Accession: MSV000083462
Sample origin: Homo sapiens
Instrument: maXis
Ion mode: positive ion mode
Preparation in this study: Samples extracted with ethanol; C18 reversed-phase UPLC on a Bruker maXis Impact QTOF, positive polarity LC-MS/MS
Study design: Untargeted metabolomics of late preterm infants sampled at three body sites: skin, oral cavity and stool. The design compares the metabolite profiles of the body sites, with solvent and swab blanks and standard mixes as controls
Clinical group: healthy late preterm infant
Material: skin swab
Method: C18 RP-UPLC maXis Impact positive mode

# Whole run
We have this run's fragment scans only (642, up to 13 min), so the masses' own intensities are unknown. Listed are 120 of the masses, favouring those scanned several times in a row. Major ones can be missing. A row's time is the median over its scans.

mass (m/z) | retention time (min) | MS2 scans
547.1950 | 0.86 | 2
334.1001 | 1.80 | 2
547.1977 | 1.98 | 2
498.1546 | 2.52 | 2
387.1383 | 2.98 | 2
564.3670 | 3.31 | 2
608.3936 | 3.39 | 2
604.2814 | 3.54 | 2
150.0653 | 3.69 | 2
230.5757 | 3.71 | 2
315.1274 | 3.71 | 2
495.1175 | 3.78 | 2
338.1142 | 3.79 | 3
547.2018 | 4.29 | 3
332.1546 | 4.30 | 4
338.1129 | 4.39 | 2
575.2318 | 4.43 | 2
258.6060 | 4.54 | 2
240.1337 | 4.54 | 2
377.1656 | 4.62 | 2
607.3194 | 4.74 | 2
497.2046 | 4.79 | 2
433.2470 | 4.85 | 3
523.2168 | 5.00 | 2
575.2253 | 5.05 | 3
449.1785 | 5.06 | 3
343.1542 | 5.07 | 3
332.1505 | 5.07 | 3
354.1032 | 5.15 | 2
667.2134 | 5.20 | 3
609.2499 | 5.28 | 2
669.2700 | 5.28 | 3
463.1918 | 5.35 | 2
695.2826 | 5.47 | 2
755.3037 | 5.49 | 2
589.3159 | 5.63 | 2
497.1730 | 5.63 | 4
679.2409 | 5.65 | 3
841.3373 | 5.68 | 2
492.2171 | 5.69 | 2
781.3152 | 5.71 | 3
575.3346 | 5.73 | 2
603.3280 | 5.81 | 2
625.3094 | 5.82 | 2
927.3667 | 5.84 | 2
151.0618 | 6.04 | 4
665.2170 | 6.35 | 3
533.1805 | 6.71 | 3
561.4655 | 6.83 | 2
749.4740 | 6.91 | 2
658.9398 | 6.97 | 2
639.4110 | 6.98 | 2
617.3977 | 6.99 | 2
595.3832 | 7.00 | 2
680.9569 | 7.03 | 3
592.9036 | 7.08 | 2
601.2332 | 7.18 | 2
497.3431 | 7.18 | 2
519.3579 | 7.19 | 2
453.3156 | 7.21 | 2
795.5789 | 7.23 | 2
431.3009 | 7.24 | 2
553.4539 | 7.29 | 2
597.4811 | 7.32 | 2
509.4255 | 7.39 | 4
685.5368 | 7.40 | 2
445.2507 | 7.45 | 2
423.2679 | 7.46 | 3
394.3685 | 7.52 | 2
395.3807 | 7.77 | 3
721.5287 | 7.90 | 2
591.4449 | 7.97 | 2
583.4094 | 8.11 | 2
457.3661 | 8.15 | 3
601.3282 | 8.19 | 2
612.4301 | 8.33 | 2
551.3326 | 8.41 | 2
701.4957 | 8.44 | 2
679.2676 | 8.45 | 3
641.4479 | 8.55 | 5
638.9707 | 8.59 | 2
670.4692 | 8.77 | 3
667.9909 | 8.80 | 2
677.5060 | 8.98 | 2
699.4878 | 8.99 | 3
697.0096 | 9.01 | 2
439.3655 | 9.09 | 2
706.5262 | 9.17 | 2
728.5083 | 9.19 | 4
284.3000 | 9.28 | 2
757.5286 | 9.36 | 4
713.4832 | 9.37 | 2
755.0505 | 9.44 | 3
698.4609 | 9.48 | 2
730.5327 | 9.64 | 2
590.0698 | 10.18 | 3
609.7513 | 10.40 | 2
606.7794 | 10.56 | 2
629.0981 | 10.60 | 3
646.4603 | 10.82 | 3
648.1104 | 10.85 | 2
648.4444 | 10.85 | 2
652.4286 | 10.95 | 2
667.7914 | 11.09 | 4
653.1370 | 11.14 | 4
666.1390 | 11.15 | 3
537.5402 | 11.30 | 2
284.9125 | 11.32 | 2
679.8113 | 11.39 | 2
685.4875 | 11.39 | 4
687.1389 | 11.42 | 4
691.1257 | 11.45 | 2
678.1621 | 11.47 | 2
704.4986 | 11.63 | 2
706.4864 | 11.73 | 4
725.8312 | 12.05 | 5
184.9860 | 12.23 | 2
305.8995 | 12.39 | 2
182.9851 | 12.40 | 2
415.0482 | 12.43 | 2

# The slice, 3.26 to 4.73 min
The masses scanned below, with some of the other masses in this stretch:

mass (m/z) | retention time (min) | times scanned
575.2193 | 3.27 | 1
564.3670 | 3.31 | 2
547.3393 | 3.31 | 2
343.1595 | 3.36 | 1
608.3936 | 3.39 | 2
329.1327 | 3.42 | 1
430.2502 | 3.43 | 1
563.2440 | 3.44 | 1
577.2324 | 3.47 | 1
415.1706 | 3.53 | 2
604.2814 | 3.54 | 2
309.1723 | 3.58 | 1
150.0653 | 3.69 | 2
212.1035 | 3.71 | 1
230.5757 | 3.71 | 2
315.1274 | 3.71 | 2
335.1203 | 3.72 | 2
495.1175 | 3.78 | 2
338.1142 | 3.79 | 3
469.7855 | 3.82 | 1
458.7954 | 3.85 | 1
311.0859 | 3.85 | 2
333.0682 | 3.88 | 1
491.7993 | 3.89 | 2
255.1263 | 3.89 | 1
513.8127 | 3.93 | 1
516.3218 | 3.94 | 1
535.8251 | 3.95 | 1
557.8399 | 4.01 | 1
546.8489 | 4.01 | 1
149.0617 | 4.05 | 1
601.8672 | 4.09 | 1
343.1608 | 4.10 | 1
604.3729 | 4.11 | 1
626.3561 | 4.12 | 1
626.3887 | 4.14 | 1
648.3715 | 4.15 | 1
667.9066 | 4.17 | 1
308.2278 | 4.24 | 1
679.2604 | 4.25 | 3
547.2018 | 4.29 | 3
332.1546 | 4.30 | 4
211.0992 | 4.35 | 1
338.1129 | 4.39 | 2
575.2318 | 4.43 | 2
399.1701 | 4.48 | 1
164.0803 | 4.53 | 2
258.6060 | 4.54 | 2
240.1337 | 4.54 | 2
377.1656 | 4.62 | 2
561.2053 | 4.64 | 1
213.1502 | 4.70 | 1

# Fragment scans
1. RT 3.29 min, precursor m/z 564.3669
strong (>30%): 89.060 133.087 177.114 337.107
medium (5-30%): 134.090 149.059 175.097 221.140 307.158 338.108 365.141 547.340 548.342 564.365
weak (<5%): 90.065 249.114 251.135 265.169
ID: Likely dodecaethylene glycol, OCCOCCOCCOCCOCCOCCOCCOCCOCCOCCOCCOCCO (C24H50O13, [M+NH4]+). (p = 0.75). Class: Organooxygen compounds.
Peaks:
89.060 C4H9O2+ (piece *CCOCCO)
133.087 C6H13O3+ (piece *CCOCCOCCO)
149.059 C9H9O2+
175.097 C8H15O4+
177.114 C8H17O4+ (piece *CCOCCOCCOCCO)
221.140 C10H21O5+ (piece *CCOCCOCCOCCOCCO)
547.340 C24H51O13+ loss of NH3
564.365 C24H54NO13+ (precursor)
Possible structures for C24H50O13 [M+NH4]+ (probability):
75% dodecaethylene glycol, OCCOCCOCCOCCOCCOCCOCCOCCOCCOCCOCCOCCO
25% something else

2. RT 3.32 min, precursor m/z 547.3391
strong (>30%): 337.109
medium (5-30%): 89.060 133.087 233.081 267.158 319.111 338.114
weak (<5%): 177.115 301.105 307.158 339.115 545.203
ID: Comes out with scan 1, and together they fit one molecule, C24H50O13, as [M+NH4]+ there and [M+H]+ here. The ion is then C24H51O13+.

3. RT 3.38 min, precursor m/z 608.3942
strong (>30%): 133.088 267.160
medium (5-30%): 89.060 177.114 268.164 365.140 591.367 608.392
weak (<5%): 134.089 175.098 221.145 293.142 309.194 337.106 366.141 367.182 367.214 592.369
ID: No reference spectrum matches. No formula scored well. Mass differences fit NH3 to 591.367. By mass alone: 89.060 C4H9O2+.

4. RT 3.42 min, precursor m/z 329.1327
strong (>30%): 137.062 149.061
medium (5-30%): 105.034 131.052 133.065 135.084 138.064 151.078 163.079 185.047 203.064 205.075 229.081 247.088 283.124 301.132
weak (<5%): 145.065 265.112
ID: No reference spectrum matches. Candidate ion formulas, none certain: C18H21N2O2S+, score 0.82. The first would be C18H20N2O2S as [M+H]+. Assuming C18H21N2O2S+: assigned product ions: 283.124 C17H19N2S+, 229.081 C13H13N2S+, 205.075 C14H9N2+, 203.064 C11H11N2S+, 163.079 C7H15O2S+, 151.078 C6H15O2S+, 149.061 C9H9O2+, 145.065 C10H9O+, 135.084 C6H15OS+, 133.065 C9H9O+, 131.052 C6H11OS+, 105.034 C7H5O+.

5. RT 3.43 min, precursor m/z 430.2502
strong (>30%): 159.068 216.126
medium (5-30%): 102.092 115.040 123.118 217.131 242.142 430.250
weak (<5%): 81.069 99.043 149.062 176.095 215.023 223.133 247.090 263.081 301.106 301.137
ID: Composition C21H36NO8+; not identified further. Much of the strong signal is not assigned to this ion.

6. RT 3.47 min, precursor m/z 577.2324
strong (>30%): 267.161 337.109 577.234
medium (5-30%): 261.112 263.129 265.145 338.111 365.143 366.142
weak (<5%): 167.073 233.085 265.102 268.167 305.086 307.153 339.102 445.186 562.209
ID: Best ion formula, uncertain: C27H38NaO12+. (p = 0.58).
Peaks:
263.129 C15H19O4+
265.145 C15H21O4+
267.161 C15H23O4+
337.109 C11H22NaO10+
Possible structures for C27H38O12 [M+Na]+ (probability):
44% Ssioriside, COc1cc(CC(CO)C(COC2OCC(O)C(O)C2O)Cc2cc(OC)c(O)c(OC)c2)cc(OC)c1O
56% something else

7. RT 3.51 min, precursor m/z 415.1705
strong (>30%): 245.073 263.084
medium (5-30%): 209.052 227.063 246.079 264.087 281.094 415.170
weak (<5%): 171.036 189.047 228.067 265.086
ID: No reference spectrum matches. Candidate ion formulas, none certain: C22H27N2O4S+, score 0.31.

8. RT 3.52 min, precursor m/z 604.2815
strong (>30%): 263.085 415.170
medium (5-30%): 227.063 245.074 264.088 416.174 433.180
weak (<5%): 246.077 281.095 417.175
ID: C30H39N5NaO7+; most likely C30H39N5O7 as [M+Na]+. No structure assigned. This ion alone may not settle the call. (p = 0.75)

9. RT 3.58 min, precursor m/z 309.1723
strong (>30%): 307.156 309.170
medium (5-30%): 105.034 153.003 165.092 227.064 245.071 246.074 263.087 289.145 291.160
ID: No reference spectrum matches. Candidate ion formulas, none certain: C17H25O5+, score 0.50; C14H29O5S+, score 0.21; C17H26ClN2O+, score 0.10. The first would be C17H24O5 as [M+H]+. Assuming C17H25O5+: assigned ions: 291.160 C17H23O4+, 165.092 C10H13O2+, 105.034 C7H5O+.

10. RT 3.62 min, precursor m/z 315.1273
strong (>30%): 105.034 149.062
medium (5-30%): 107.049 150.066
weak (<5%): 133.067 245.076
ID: Likely Diethylene glycol dibenzoate, O=C(OCCOCCOC(=O)c1ccccc1)c1ccccc1 or a close isomer (C18H18O5, [M+H]+). (p = 0.89).
Peaks:
105.034 C7H5O+
107.049 C7H7O+
149.062 C9H9O2+
Possible structures for C18H18O5 [M+H]+ (probability):
48% Diethylene glycol dibenzoate, O=C(OCCOCCOC(=O)c1ccccc1)c1ccccc1
52% something else

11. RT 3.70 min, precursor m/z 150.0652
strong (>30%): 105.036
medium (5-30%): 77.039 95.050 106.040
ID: Best ion formula, uncertain: C7H8N3O+. This scan alone may not settle the call. Much of the strong signal is not assigned to this ion.

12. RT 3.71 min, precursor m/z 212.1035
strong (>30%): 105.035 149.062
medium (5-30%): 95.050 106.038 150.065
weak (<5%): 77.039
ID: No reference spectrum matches. Candidate ion formulas, none certain: C9H14N3O3+, score 0.83. The first would be C9H13N3O3 as [M+H]+. Assuming C9H14N3O3+: peaks explained: 105.035 C7H5O+, 95.050 C6H7O+, 77.039 C6H5+.

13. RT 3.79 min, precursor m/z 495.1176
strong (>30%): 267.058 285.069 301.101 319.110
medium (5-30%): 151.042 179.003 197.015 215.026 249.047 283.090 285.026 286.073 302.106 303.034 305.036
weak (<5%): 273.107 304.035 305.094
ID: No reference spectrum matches. Candidate ion formulas, none certain: C20H23N4O9S+, score 0.09.

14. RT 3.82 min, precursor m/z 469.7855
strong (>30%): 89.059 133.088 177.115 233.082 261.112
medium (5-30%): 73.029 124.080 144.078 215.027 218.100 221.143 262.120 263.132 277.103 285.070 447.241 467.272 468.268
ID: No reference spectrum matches. No formula scored well. By mass alone: 89.059 C4H9O2+, 73.029 C3H5O2+.

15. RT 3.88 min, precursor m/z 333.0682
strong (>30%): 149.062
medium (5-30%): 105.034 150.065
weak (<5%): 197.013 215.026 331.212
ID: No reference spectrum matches. Candidate ion formulas, none certain: C13H14N2NaO7+, score 0.08.

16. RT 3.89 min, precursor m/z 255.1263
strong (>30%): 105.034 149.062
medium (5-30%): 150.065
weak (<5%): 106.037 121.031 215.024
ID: [M+H]+ of C13H18O5; best candidate, uncertain: 2-[2-(2-hydroxyethoxy)ethoxy]ethyl benzoate, O=C(OCCOCCOCCO)c1ccccc1. This scan alone may not settle the call. (p = 0.59).
Peaks:
105.034 C7H5O+
149.062 C9H9O2+
Possible structures for C13H18O5 [M+H]+ (probability):
59% 2-[2-(2-hydroxyethoxy)ethoxy]ethyl benzoate, O=C(OCCOCCOCCO)c1ccccc1
41% something else

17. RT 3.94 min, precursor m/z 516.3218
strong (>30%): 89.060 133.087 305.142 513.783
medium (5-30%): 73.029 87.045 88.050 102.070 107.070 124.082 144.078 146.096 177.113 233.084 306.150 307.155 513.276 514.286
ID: Best ion formula, uncertain: C26H46NO9+. This scan alone may not settle the call.

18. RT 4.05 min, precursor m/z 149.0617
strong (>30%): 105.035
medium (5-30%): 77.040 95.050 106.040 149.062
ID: Composition C9H9O2+; not identified further. This scan alone may not settle the call. (p = 0.94).
Peaks:
77.040 C6H5+ loss of C3H4O2
95.050 C6H7O+ loss of C3H2O
105.035 C7H5O+ loss of C2H4O
149.062 C9H9O2+ (precursor)
Possible structures (probability):
19% 2-Hydroxyethyl benzoate, O=C(OCCO)c1ccccc1 as [M+H-H2O]+
13% Vinyl benzoate, C=COC(=O)c1ccccc1 as [M+H]+
68% something else

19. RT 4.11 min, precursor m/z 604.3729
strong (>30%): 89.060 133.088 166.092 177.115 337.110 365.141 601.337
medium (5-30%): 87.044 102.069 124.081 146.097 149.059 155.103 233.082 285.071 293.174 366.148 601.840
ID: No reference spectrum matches. No formula scored well. By mass alone: 89.060 C4H9O2+, 87.044 C4H7O2+.

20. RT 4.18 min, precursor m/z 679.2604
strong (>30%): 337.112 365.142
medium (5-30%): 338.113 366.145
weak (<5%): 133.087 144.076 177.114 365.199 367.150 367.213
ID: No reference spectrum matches. Candidate ion formulas, none certain: C33H43O15+, score 0.48.

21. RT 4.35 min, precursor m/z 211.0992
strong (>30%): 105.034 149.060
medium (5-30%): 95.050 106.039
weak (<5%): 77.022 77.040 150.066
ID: Likely 2-(2-Hydroxyethoxy)ethyl benzoate, O=C(OCCOCCO)c1ccccc1 (C11H14O4, [M+H]+). (p = 0.75). Class: Benzene and substituted derivatives.
Peaks:
95.050 C6H7O+
105.034 C7H5O+ benzoyl
149.060 C9H9O2+ (piece *CCOC(=O)c1ccccc1)
Possible structures for C11H14O4 [M+H]+ (probability):
75% 2-(2-Hydroxyethoxy)ethyl benzoate, O=C(OCCOCCO)c1ccccc1
25% something else

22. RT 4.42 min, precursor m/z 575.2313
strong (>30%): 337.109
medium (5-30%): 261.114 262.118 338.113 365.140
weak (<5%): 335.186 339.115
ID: Best ion formula, uncertain: C31H36NaO9+. This scan alone may not settle the call. (p = 0.73).
Peaks:
261.114 C15H17O4+

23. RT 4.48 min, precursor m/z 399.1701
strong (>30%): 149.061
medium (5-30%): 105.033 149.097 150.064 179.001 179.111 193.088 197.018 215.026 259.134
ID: C19H27O9+; most likely C19H26O9 as [M+H]+. No structure assigned. (p = 0.87). Class: Benzene and substituted derivatives.
Peaks:
105.033 C7H5O+
149.061 C9H9O2+
149.097 C10H13O+
193.088 C11H13O3+
259.134 C16H19O3+
Possible structures for C19H26O9 [M+H]+ (probability):
20% O=C(O)CCC(=O)OCCOCCOCCOCCOC(=O)c1ccccc1 (in silico)
80% something else

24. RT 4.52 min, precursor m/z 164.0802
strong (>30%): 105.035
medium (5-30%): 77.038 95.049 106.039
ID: Composition C10H11O2+; not identified further. The selected precursor is its M+1 isotope peak. (p = 0.92)

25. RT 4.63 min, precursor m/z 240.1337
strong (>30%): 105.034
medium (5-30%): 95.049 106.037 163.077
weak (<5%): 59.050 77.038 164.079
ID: Best ion formula, uncertain: C13H19O4+. The selected precursor is its M+1 isotope peak. (p = 0.72)

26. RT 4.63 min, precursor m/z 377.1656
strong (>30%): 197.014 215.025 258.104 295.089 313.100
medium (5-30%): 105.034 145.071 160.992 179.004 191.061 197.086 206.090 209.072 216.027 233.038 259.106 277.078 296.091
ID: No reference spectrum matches. Candidate ion formulas, none certain: C18H25N4O3S+, score 0.17.

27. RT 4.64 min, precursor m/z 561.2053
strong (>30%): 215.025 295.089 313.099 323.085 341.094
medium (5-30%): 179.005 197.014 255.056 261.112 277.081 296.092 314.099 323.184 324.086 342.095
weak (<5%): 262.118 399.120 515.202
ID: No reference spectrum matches. Candidate ion formulas, none certain: C22H33N4O13+, score 0.08.

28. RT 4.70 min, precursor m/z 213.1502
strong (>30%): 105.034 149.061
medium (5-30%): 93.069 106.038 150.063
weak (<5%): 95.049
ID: Composition C12H21O3+; not identified further. This scan alone may not settle the call. (p = 0.97).
Peaks:
93.069 C7H9+
95.049 C6H7O+
105.034 C7H5O+

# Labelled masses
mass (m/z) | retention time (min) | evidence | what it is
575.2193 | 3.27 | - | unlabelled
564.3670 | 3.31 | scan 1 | likely dodecaethylene glycol, C24H50O13 [M+NH4]+, usually a lab contaminant
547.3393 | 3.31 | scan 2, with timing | probably [M+H]+ of the molecule that gives 564.3670 (likely dodecaethylene glycol), usually a lab contaminant
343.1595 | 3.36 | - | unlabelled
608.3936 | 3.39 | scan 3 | unlabelled
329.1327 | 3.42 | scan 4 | unlabelled
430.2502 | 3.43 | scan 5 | probably C21H36NO8+ (the spectrum may be mixed)
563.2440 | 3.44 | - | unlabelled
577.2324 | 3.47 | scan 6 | tentatively C27H38NaO12+
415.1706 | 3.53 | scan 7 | unlabelled
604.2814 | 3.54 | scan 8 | probably C30H39N5O7 [M+Na]+
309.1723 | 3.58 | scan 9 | unlabelled
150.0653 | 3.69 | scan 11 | tentatively C7H8N3O+ (the spectrum may be mixed)
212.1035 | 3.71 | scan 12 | unlabelled
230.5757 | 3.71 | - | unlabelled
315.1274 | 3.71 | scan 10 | likely Diethylene glycol dibenzoate or an isomer, C18H18O5 [M+H]+, usually a lab contaminant
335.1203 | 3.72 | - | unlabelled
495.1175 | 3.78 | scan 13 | unlabelled
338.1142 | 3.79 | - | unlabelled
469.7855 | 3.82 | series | probably an ethoxylated polymer, in a series 44.026 Da apart in neutral mass
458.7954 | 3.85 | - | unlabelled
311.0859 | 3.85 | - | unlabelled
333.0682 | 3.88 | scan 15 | unlabelled
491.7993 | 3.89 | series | probably an ethoxylated polymer, in a series 44.026 Da apart in neutral mass
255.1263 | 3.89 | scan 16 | tentatively 2-[2-(2-hydroxyethoxy)ethoxy]ethyl benzoate, C13H18O5 [M+H]+, usually a lab contaminant
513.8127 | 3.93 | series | probably an ethoxylated polymer, in a series 44.026 Da apart in neutral mass
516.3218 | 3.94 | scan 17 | tentatively C26H46NO9+
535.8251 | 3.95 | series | probably an ethoxylated polymer, in a series 44.026 Da apart in neutral mass
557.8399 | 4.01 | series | probably an ethoxylated polymer, in a series 44.026 Da apart in neutral mass
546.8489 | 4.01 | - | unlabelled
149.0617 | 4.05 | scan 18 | probably C9H9O2+
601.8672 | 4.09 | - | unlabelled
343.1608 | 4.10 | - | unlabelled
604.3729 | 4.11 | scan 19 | unlabelled
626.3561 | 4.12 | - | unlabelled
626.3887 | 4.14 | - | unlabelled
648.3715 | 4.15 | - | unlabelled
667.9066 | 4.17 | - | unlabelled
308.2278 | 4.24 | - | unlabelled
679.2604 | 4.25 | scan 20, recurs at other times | unlabelled (perhaps background, or a peak's tail)
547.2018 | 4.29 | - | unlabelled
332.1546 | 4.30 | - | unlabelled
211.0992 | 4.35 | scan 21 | likely 2-(2-Hydroxyethoxy)ethyl benzoate, C11H14O4 [M+H]+, usually a lab contaminant
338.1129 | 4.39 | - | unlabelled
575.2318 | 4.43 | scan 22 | tentatively C31H36NaO9+
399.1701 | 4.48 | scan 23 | probably C19H26O9 [M+H]+
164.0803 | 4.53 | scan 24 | perhaps an isotope peak of C10H11O2+
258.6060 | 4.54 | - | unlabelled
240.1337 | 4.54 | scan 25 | perhaps an isotope peak of C13H19O4+
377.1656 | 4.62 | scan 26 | unlabelled
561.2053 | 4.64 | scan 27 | unlabelled
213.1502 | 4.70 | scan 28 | probably C12H21O3+

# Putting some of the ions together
- At 3.31 min, 2 masses probably come from one molecule, likely dodecaethylene glycol (C24H50O13), usually a lab contaminant: 564.3670 [M+NH4]+ and 547.3393 [M+H]+.